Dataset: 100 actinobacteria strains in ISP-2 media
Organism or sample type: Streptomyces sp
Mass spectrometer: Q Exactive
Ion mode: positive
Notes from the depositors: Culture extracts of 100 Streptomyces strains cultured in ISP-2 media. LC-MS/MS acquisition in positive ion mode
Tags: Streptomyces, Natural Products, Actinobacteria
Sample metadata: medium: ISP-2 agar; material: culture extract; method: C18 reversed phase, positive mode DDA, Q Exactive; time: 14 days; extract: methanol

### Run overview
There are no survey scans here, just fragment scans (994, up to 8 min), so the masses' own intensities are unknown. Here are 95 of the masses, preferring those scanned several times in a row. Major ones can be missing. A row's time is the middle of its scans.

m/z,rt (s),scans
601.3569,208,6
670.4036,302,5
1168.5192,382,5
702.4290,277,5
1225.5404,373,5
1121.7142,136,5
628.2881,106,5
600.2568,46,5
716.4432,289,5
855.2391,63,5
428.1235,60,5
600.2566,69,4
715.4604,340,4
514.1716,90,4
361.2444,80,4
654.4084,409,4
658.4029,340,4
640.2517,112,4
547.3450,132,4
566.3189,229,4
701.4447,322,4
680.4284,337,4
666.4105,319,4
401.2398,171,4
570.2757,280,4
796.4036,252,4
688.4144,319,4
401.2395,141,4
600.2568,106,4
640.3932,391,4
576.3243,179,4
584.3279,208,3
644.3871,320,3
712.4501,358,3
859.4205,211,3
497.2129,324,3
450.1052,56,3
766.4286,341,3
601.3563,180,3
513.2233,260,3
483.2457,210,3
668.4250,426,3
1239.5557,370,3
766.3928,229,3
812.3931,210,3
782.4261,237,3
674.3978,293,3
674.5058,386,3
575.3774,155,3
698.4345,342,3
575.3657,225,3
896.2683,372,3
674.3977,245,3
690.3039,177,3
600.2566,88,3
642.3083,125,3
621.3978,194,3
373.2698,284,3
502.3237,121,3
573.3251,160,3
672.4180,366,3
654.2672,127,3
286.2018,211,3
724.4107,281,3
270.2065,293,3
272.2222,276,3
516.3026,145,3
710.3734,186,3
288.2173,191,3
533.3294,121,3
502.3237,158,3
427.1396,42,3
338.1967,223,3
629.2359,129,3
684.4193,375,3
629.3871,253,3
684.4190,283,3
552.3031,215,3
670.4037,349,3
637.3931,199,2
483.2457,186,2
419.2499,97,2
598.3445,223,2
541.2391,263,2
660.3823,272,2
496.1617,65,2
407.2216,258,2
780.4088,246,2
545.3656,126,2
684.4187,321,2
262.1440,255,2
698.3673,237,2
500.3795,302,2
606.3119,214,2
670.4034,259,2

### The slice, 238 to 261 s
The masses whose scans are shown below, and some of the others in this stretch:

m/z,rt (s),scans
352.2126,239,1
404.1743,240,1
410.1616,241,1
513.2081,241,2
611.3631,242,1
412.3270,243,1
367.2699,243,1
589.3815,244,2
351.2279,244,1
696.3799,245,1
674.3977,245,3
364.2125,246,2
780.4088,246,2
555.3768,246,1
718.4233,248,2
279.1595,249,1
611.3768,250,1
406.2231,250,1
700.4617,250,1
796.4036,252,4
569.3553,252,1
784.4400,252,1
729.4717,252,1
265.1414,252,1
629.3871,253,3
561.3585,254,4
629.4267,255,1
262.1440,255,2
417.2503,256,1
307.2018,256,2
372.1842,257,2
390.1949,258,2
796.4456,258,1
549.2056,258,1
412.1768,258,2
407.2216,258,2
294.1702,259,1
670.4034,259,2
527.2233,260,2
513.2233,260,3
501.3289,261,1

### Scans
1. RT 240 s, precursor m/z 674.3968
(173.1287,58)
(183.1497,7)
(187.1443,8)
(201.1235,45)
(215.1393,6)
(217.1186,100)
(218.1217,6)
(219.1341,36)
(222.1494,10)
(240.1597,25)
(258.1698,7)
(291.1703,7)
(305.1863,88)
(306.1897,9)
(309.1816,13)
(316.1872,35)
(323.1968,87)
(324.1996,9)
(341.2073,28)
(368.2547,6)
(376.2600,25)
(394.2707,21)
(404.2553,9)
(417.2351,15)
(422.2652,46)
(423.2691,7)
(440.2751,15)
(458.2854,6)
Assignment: C31H56N5O11+; most likely C31H55N5O11 as [M+H]+. No structure assigned.
Peaks: 173.1287 C8H17N2O2+; 183.1497 C10H19N2O+; 187.1443 C9H19N2O2+; 215.1393 C10H19N2O3+; 217.1186 C9H17N2O4+; 219.1341 C9H19N2O4+; 222.1494 C13H20NO2+; 240.1597 C13H22NO3+; 258.1698 C13H24NO4+; 291.1703 C16H23N2O3+; 305.1863 C17H25N2O3+; 309.1816 C16H25N2O4+; 316.1872 C14H26N3O5+; 323.1968 C17H27N2O4+; 341.2073 C17H29N2O5+; 368.2547 C19H34N3O4+; 376.2600 C21H34N3O3+; 394.2707 C21H36N3O4+; 404.2553 C22H34N3O4+; 417.2351 C18H33N4O7+; 422.2652 C22H36N3O5+; 440.2751 C22H38N3O6+; 458.2854 C22H40N3O7+

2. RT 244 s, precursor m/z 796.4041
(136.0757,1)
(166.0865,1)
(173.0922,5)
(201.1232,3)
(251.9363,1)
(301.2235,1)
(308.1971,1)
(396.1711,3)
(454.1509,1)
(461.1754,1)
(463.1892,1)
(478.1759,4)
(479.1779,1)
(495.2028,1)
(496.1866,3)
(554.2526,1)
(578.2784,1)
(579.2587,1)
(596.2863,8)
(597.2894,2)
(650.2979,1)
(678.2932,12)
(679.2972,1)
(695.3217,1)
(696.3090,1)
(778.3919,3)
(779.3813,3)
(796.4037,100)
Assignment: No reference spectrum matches. No confident formula. Losses from the precursor: H2O to 778.3919. Low-mass fragments fit 173.0922 C7H13N2O3+, 166.0865 C9H12NO2+, 136.0757 C8H10NO+.

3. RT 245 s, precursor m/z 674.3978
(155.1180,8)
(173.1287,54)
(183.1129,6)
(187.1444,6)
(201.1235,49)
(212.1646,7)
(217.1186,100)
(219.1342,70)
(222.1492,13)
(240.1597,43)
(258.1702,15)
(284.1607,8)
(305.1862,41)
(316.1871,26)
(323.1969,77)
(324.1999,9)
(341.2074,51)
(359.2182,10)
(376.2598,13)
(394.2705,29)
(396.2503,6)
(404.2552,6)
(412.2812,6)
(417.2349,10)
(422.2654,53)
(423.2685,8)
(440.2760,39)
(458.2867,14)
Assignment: C31H56N5O11+; most likely C31H55N5O11 as [M+H]+. No structure assigned.
Peaks: 155.1180 C8H15N2O+; 173.1287 C8H17N2O2+; 183.1129 C9H15N2O2+; 187.1444 C9H19N2O2+; 212.1646 C12H22NO2+; 217.1186 C9H17N2O4+; 219.1342 C9H19N2O4+; 222.1492 C13H20NO2+; 240.1597 C13H22NO3+; 258.1702 C13H24NO4+; 284.1607 C13H22N3O4+; 305.1862 C17H25N2O3+; 316.1871 C14H26N3O5+; 323.1969 C17H27N2O4+; 341.2074 C17H29N2O5+; 359.2182 C17H31N2O6+; 376.2598 C21H34N3O3+; 394.2705 C21H36N3O4+; 396.2503 C20H34N3O5+; 404.2552 C22H34N3O4+; 412.2812 C21H38N3O5+; 417.2349 C18H33N4O7+; 422.2654 C22H36N3O5+; 440.2760 C22H38N3O6+; 458.2867 C22H40N3O7+

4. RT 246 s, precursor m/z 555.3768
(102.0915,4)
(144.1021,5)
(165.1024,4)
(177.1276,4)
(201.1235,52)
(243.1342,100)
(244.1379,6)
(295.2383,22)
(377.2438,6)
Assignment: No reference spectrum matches. Formula candidates: C28H51N4O7+, score 0.09. Low-mass fragments fit 144.1021 C7H14NO2+.

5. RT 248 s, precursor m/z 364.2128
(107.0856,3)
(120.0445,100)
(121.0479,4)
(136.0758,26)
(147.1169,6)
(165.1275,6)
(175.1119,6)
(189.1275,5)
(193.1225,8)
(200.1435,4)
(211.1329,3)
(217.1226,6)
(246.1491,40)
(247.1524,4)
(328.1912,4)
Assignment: [M+H]+ of C20H29NO5; best candidate, uncertain: CC(C=CC(=O)O)C(O)C(C)CC(C)C(O)CC(=O)c1ccc(N)cc1. Likely class: Fatty Acyls.
Candidates for C20H29NO5 [M+H]+, with the chance of each: CC(C=CC(=O)O)C(O)C(C)CC(C)C(O)CC(=O)c1ccc(N)cc1: 0.68; not listed: 0.32
Peaks: 120.0445 C7H6NO+; 136.0758 C8H10NO+; 147.1169 C11H15+; 165.1275 C11H17O+; 175.1119 C12H15O+; 189.1275 C13H17O+; 193.1225 C12H17O2+; 217.1226 C14H17O2+; 246.1491 C15H20NO2+

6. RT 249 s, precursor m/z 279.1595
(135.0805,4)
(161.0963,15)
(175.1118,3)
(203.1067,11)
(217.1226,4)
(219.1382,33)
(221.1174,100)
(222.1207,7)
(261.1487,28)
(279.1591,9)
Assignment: Ion formula C16H23O4+; adduct and structure open.
Peaks: 161.0963 C11H13O+; 203.1067 C13H15O2+ (C3H8O2 lost); 219.1382 C14H19O2+ (C2H4O2 lost); 221.1174 C13H17O3+ (C3H6O lost); 261.1487 C16H21O3+ (H2O lost); 279.1591 C16H23O4+ precursor

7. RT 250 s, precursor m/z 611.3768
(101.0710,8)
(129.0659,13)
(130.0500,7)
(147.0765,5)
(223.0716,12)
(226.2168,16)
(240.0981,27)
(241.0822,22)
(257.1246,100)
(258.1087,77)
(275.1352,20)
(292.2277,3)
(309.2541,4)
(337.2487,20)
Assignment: Best ion formula, uncertain: C29H51N6O8+. Another ion of the same compound would help confirm this.
Peaks: 101.0710 C4H9N2O+; 129.0659 C5H9N2O2+; 130.0500 C5H8NO3+; 147.0765 C5H11N2O3+; 223.0716 C10H11N2O4+; 226.2168 C14H28NO+; 240.0981 C10H14N3O4+; 241.0822 C10H13N2O5+; 257.1246 C10H17N4O4+; 258.1087 C10H16N3O5+; 275.1352 C10H19N4O5+; 337.2487 C19H33N2O3+

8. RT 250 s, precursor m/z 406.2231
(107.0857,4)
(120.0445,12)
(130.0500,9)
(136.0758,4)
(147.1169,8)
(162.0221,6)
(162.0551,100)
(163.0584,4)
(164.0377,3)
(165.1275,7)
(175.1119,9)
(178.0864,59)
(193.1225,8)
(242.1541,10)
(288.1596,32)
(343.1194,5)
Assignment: C22H32NO6+; most likely C22H31NO6 as [M+H]+. No structure assigned.
Peaks: 107.0857 C8H11+; 120.0445 C7H6NO+; 130.0500 C5H8NO3+; 136.0758 C8H10NO+; 147.1169 C11H15+; 162.0551 C9H8NO2+; 165.1275 C11H17O+; 175.1119 C12H15O+; 178.0864 C10H12NO2+; 193.1225 C12H17O2+; 242.1541 C16H20NO+; 288.1596 C17H22NO3+

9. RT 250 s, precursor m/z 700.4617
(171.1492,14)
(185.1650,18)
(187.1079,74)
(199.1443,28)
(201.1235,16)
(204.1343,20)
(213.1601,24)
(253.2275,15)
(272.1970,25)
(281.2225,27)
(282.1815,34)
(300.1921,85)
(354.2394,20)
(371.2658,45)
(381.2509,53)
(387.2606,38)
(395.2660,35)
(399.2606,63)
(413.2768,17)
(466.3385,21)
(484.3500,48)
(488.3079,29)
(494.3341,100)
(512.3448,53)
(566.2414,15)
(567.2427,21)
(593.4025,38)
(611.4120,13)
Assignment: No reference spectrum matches. No confident formula. Low-mass fragments fit 171.1492 C9H19N2O+.

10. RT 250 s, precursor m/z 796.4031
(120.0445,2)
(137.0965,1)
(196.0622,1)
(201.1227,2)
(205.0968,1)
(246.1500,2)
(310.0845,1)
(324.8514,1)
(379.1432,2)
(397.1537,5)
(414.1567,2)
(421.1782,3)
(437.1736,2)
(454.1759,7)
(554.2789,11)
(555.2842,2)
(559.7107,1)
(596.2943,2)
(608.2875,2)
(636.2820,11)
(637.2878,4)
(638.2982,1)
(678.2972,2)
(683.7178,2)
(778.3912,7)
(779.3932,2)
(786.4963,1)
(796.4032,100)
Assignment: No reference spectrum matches. No confident formula. Losses from the precursor: H2O to 778.3912. Low-mass fragments fit 137.0965 C9H13O+.

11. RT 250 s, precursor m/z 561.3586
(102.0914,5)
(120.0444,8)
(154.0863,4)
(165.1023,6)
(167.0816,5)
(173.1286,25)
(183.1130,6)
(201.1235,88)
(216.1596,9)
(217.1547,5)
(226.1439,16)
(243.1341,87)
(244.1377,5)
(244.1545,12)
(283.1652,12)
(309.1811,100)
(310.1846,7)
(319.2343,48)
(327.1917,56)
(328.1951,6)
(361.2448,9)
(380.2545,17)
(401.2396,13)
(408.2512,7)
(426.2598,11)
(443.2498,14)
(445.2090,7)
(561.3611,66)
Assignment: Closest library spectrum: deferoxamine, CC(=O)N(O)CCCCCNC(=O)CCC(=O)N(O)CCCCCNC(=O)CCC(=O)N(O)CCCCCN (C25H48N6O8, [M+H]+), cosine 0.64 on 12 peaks; too weak to name it. No confident formula. Low-mass fragments fit 173.1286 C8H17N2O2+, 167.0816 C8H11N2O2+, 165.1023 C9H13N2O+.

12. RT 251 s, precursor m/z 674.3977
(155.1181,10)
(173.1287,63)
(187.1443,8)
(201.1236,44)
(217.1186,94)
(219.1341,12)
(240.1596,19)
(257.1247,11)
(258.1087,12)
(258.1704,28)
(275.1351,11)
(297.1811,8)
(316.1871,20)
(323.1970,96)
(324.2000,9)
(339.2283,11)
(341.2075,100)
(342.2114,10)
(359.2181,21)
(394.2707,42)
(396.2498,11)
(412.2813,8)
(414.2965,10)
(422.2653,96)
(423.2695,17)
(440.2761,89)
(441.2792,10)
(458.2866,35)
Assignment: C31H56N5O11+; most likely C31H55N5O11 as [M+H]+. No structure assigned.
Peaks: 155.1181 C8H15N2O+; 173.1287 C8H17N2O2+; 187.1443 C9H19N2O2+; 217.1186 C9H17N2O4+; 219.1341 C9H19N2O4+; 240.1596 C13H22NO3+; 257.1247 C10H17N4O4+; 258.1087 C10H16N3O5+; 258.1704 C13H24NO4+; 275.1351 C10H19N4O5+; 297.1811 C15H25N2O4+; 316.1871 C14H26N3O5+; 323.1970 C17H27N2O4+; 339.2283 C18H31N2O4+; 341.2075 C17H29N2O5+; 359.2181 C17H31N2O6+; 394.2707 C21H36N3O4+; 396.2498 C20H34N3O5+; 412.2813 C21H38N3O5+; 414.2965 C21H40N3O5+; 422.2653 C22H36N3O5+; 440.2761 C22H38N3O6+; 458.2866 C22H40N3O7+

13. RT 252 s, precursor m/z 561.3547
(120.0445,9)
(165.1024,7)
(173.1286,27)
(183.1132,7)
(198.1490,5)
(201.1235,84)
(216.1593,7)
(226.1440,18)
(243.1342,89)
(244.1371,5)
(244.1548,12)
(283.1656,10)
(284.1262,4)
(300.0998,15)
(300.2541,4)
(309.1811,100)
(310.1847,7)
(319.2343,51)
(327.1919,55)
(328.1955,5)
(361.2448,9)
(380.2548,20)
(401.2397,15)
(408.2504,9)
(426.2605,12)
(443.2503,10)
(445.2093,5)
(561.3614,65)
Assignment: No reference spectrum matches. No confident formula. Low-mass fragments fit 173.1286 C8H17N2O2+, 165.1024 C9H13N2O+.

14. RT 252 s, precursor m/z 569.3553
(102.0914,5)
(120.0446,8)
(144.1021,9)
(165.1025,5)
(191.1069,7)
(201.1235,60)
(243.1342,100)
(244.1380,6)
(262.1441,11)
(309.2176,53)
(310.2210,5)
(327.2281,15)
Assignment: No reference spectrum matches. Formula candidates: C28H49N4O8+, score 0.16. Low-mass fragments fit 144.1021 C7H14NO2+, 102.0914 C5H12NO+.

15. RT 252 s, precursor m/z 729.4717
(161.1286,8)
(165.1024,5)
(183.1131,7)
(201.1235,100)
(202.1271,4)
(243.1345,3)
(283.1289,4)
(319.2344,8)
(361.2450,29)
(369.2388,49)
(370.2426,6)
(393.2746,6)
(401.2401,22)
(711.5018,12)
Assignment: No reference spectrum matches. No confident formula. Low-mass fragments fit 165.1024 C9H13N2O+, 161.1286 C7H17N2O2+.

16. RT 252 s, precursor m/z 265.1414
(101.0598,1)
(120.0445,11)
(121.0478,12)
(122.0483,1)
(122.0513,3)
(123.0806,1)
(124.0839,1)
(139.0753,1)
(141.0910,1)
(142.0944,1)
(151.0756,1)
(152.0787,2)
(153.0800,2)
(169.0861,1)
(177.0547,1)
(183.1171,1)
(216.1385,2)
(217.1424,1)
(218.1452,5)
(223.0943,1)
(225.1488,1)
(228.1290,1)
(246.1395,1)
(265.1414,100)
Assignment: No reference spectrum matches. No confident formula. Low-mass fragments fit 141.0910 C8H13O2+, 123.0806 C8H11O+, 101.0598 C5H9O2+.

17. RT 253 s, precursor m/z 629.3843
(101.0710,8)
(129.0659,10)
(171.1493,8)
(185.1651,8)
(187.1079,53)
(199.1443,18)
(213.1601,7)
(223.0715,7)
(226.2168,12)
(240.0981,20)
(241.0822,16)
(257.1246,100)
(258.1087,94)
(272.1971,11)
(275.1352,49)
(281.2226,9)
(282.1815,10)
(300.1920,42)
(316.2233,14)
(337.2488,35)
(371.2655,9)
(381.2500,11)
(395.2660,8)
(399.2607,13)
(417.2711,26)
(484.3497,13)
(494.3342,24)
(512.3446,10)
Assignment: C29H53N6O9+; most likely C29H52N6O9 as [M+H]+. No structure assigned. A better scan would help confirm this.
Candidates for C29H52N6O9 [M+H]+, with the chance of each: CCCCCCCCCCCC(O)CC(=O)NC(CCC(N)=O)C(=O)NC(CCC(N)=O)C(=O)NC(CCC(N)=O)C(=O)O (in silico): 0.11; not listed: 0.89
Peaks: 101.0710 C4H9N2O+; 129.0659 C5H9N2O2+; 171.1493 C9H19N2O+; 185.1651 C10H21N2O+; 187.1079 C8H15N2O3+; 199.1443 C10H19N2O2+; 213.1601 C11H21N2O2+; 223.0715 C10H11N2O4+; 226.2168 C14H28NO+; 240.0981 C10H14N3O4+; 241.0822 C10H13N2O5+; 257.1246 C10H17N4O4+; 258.1087 C10H16N3O5+; 272.1971 C13H26N3O3+; 275.1352 C10H19N4O5+; 281.2226 C16H29N2O2+; 282.1815 C14H24N3O3+; 300.1920 C14H26N3O4+; 316.2233 C15H30N3O4+; 337.2488 C19H33N2O3+; 371.2655 C18H35N4O4+; 381.2500 C19H33N4O4+; 395.2660 C20H35N4O4+; 399.2607 C19H35N4O5+; 417.2711 C19H37N4O6+; 512.3446 C25H46N5O6+

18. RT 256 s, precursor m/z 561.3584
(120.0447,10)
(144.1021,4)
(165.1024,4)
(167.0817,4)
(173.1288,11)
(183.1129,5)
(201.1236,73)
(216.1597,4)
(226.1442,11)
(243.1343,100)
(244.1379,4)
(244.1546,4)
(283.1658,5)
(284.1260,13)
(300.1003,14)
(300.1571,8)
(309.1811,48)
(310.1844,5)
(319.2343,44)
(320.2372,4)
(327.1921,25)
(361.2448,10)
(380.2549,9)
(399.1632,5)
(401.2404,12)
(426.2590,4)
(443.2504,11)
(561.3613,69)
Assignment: Formula C25H48N6O8, ion [M+H]+. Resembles deferoxamine (O=C(CCC(=O)NCCCCCN(O)C(C)=O)N(O)CCCCCNC(=O)CCC(=O)N(O)CCCCCN) but not peak for peak; possibly an isomer. Compound class: Organic acids and derivatives > Carboxylic acids and derivatives.
Peaks: 144.1021 C7H14NO2+; 165.1024 C9H13N2O+; 183.1129 C9H15N2O2+; 243.1343 C11H19N2O4+; 319.2343 C14H31N4O4+; 361.2448 C16H33N4O5+; 401.2404 C18H33N4O6+; 443.2504 C20H35N4O7+; 561.3613 C25H49N6O8+ precursor

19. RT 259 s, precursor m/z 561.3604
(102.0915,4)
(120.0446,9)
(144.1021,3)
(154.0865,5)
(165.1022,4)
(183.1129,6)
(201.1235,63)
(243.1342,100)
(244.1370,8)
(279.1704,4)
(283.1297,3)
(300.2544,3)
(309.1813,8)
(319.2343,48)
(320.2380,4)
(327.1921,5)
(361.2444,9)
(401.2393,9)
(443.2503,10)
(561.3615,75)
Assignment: [M+H]+, C25H48N6O8, CC(=O)N(O)CCCCCNC(=O)CCC(=O)N(O)CCCCCNC(=O)CCC(=O)N(O)CCCCCN, deferoxamine [level 2]. Compound class: Organic acids and derivatives > Carboxylic acids and derivatives.
Peaks: 102.0915 C5H12NO+; 144.1021 C7H14NO2+ (*CCCCCN(O)C(C)=O); 154.0865 C8H12NO2+; 165.1022 C9H13N2O+; 183.1129 C9H15N2O2+; 243.1342 C11H19N2O4+ (*C(=O)CCC(=O)NCCCCCN(O)C(C)=O); 319.2343 C14H31N4O4+ (*N(O)CCCCCNC(=O)CCC(=O)N(O)CCCCCN); 361.2444 C16H33N4O5+; 401.2393 C18H33N4O6+; 443.2503 C20H35N4O7+; 561.3615 C25H49N6O8+ precursor

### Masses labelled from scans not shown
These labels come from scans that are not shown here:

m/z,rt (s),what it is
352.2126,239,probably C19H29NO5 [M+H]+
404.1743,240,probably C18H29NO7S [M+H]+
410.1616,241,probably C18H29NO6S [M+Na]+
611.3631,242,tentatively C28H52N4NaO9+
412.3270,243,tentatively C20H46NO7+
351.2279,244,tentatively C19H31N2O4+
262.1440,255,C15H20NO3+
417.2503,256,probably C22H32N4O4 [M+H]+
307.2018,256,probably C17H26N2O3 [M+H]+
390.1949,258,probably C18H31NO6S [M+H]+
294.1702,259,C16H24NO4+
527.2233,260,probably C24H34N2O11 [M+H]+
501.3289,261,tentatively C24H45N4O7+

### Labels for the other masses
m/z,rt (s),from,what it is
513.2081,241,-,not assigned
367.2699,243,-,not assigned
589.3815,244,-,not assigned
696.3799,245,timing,probably [M+Na]+ of the molecule that gives 674.3977 (C31H55N5O11)
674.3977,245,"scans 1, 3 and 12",probably C31H55N5O11 [M+H]+
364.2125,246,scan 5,"tentatively CC(C=CC(=O)O)C(O)C(C)CC(C)C(O)CC(=O)c1ccc(N)cc1, C20H29NO5 [M+H]+"
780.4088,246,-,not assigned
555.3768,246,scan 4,not assigned
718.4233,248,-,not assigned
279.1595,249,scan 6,C16H23O4+
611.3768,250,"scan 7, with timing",probably [M+H-H2O]+ of the molecule that gives 629.3871 (C29H52N6O9)
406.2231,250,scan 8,probably C22H31NO6 [M+H]+
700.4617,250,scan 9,not assigned
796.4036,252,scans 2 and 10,not assigned
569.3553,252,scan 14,not assigned
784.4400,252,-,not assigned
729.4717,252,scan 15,not assigned
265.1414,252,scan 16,not assigned
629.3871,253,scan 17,probably C29H52N6O9 [M+H]+
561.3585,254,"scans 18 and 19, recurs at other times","putatively deferoxamine, C25H48N6O8 [M+H]+ (perhaps background, or a peak's tail)"
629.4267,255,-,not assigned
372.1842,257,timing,probably [M+H-H2O]+ of the molecule that gives 390.1949 (C18H31NO6S)
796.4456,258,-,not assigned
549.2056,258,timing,probably [M+Na]+ of the molecule that gives 527.2233 (C24H34N2O11)
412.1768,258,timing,probably [M+Na]+ of the molecule that gives 390.1949 (C18H31NO6S)
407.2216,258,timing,probably [M+NH4]+ of the molecule that gives 390.1949 (C18H31NO6S)
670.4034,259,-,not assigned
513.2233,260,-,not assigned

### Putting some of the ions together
- At 245 s, 2 masses probably come from one molecule, C31H55N5O11: 674.3977 [M+H]+ and 696.3799 [M+Na]+.
- At 253 s, 2 masses probably come from one molecule, C29H52N6O9: 629.3871 [M+H]+ and 611.3768 [M+H-H2O]+.
- At 258 s, 4 masses probably come from one molecule, C18H31NO6S: 390.1949 [M+H]+, 412.1768 [M+Na]+, 407.2216 [M+NH4]+ and 372.1842 [M+H-H2O]+.
- At 260 s, 2 masses probably come from one molecule, C24H34N2O11: 527.2233 [M+H]+ and 549.2056 [M+Na]+.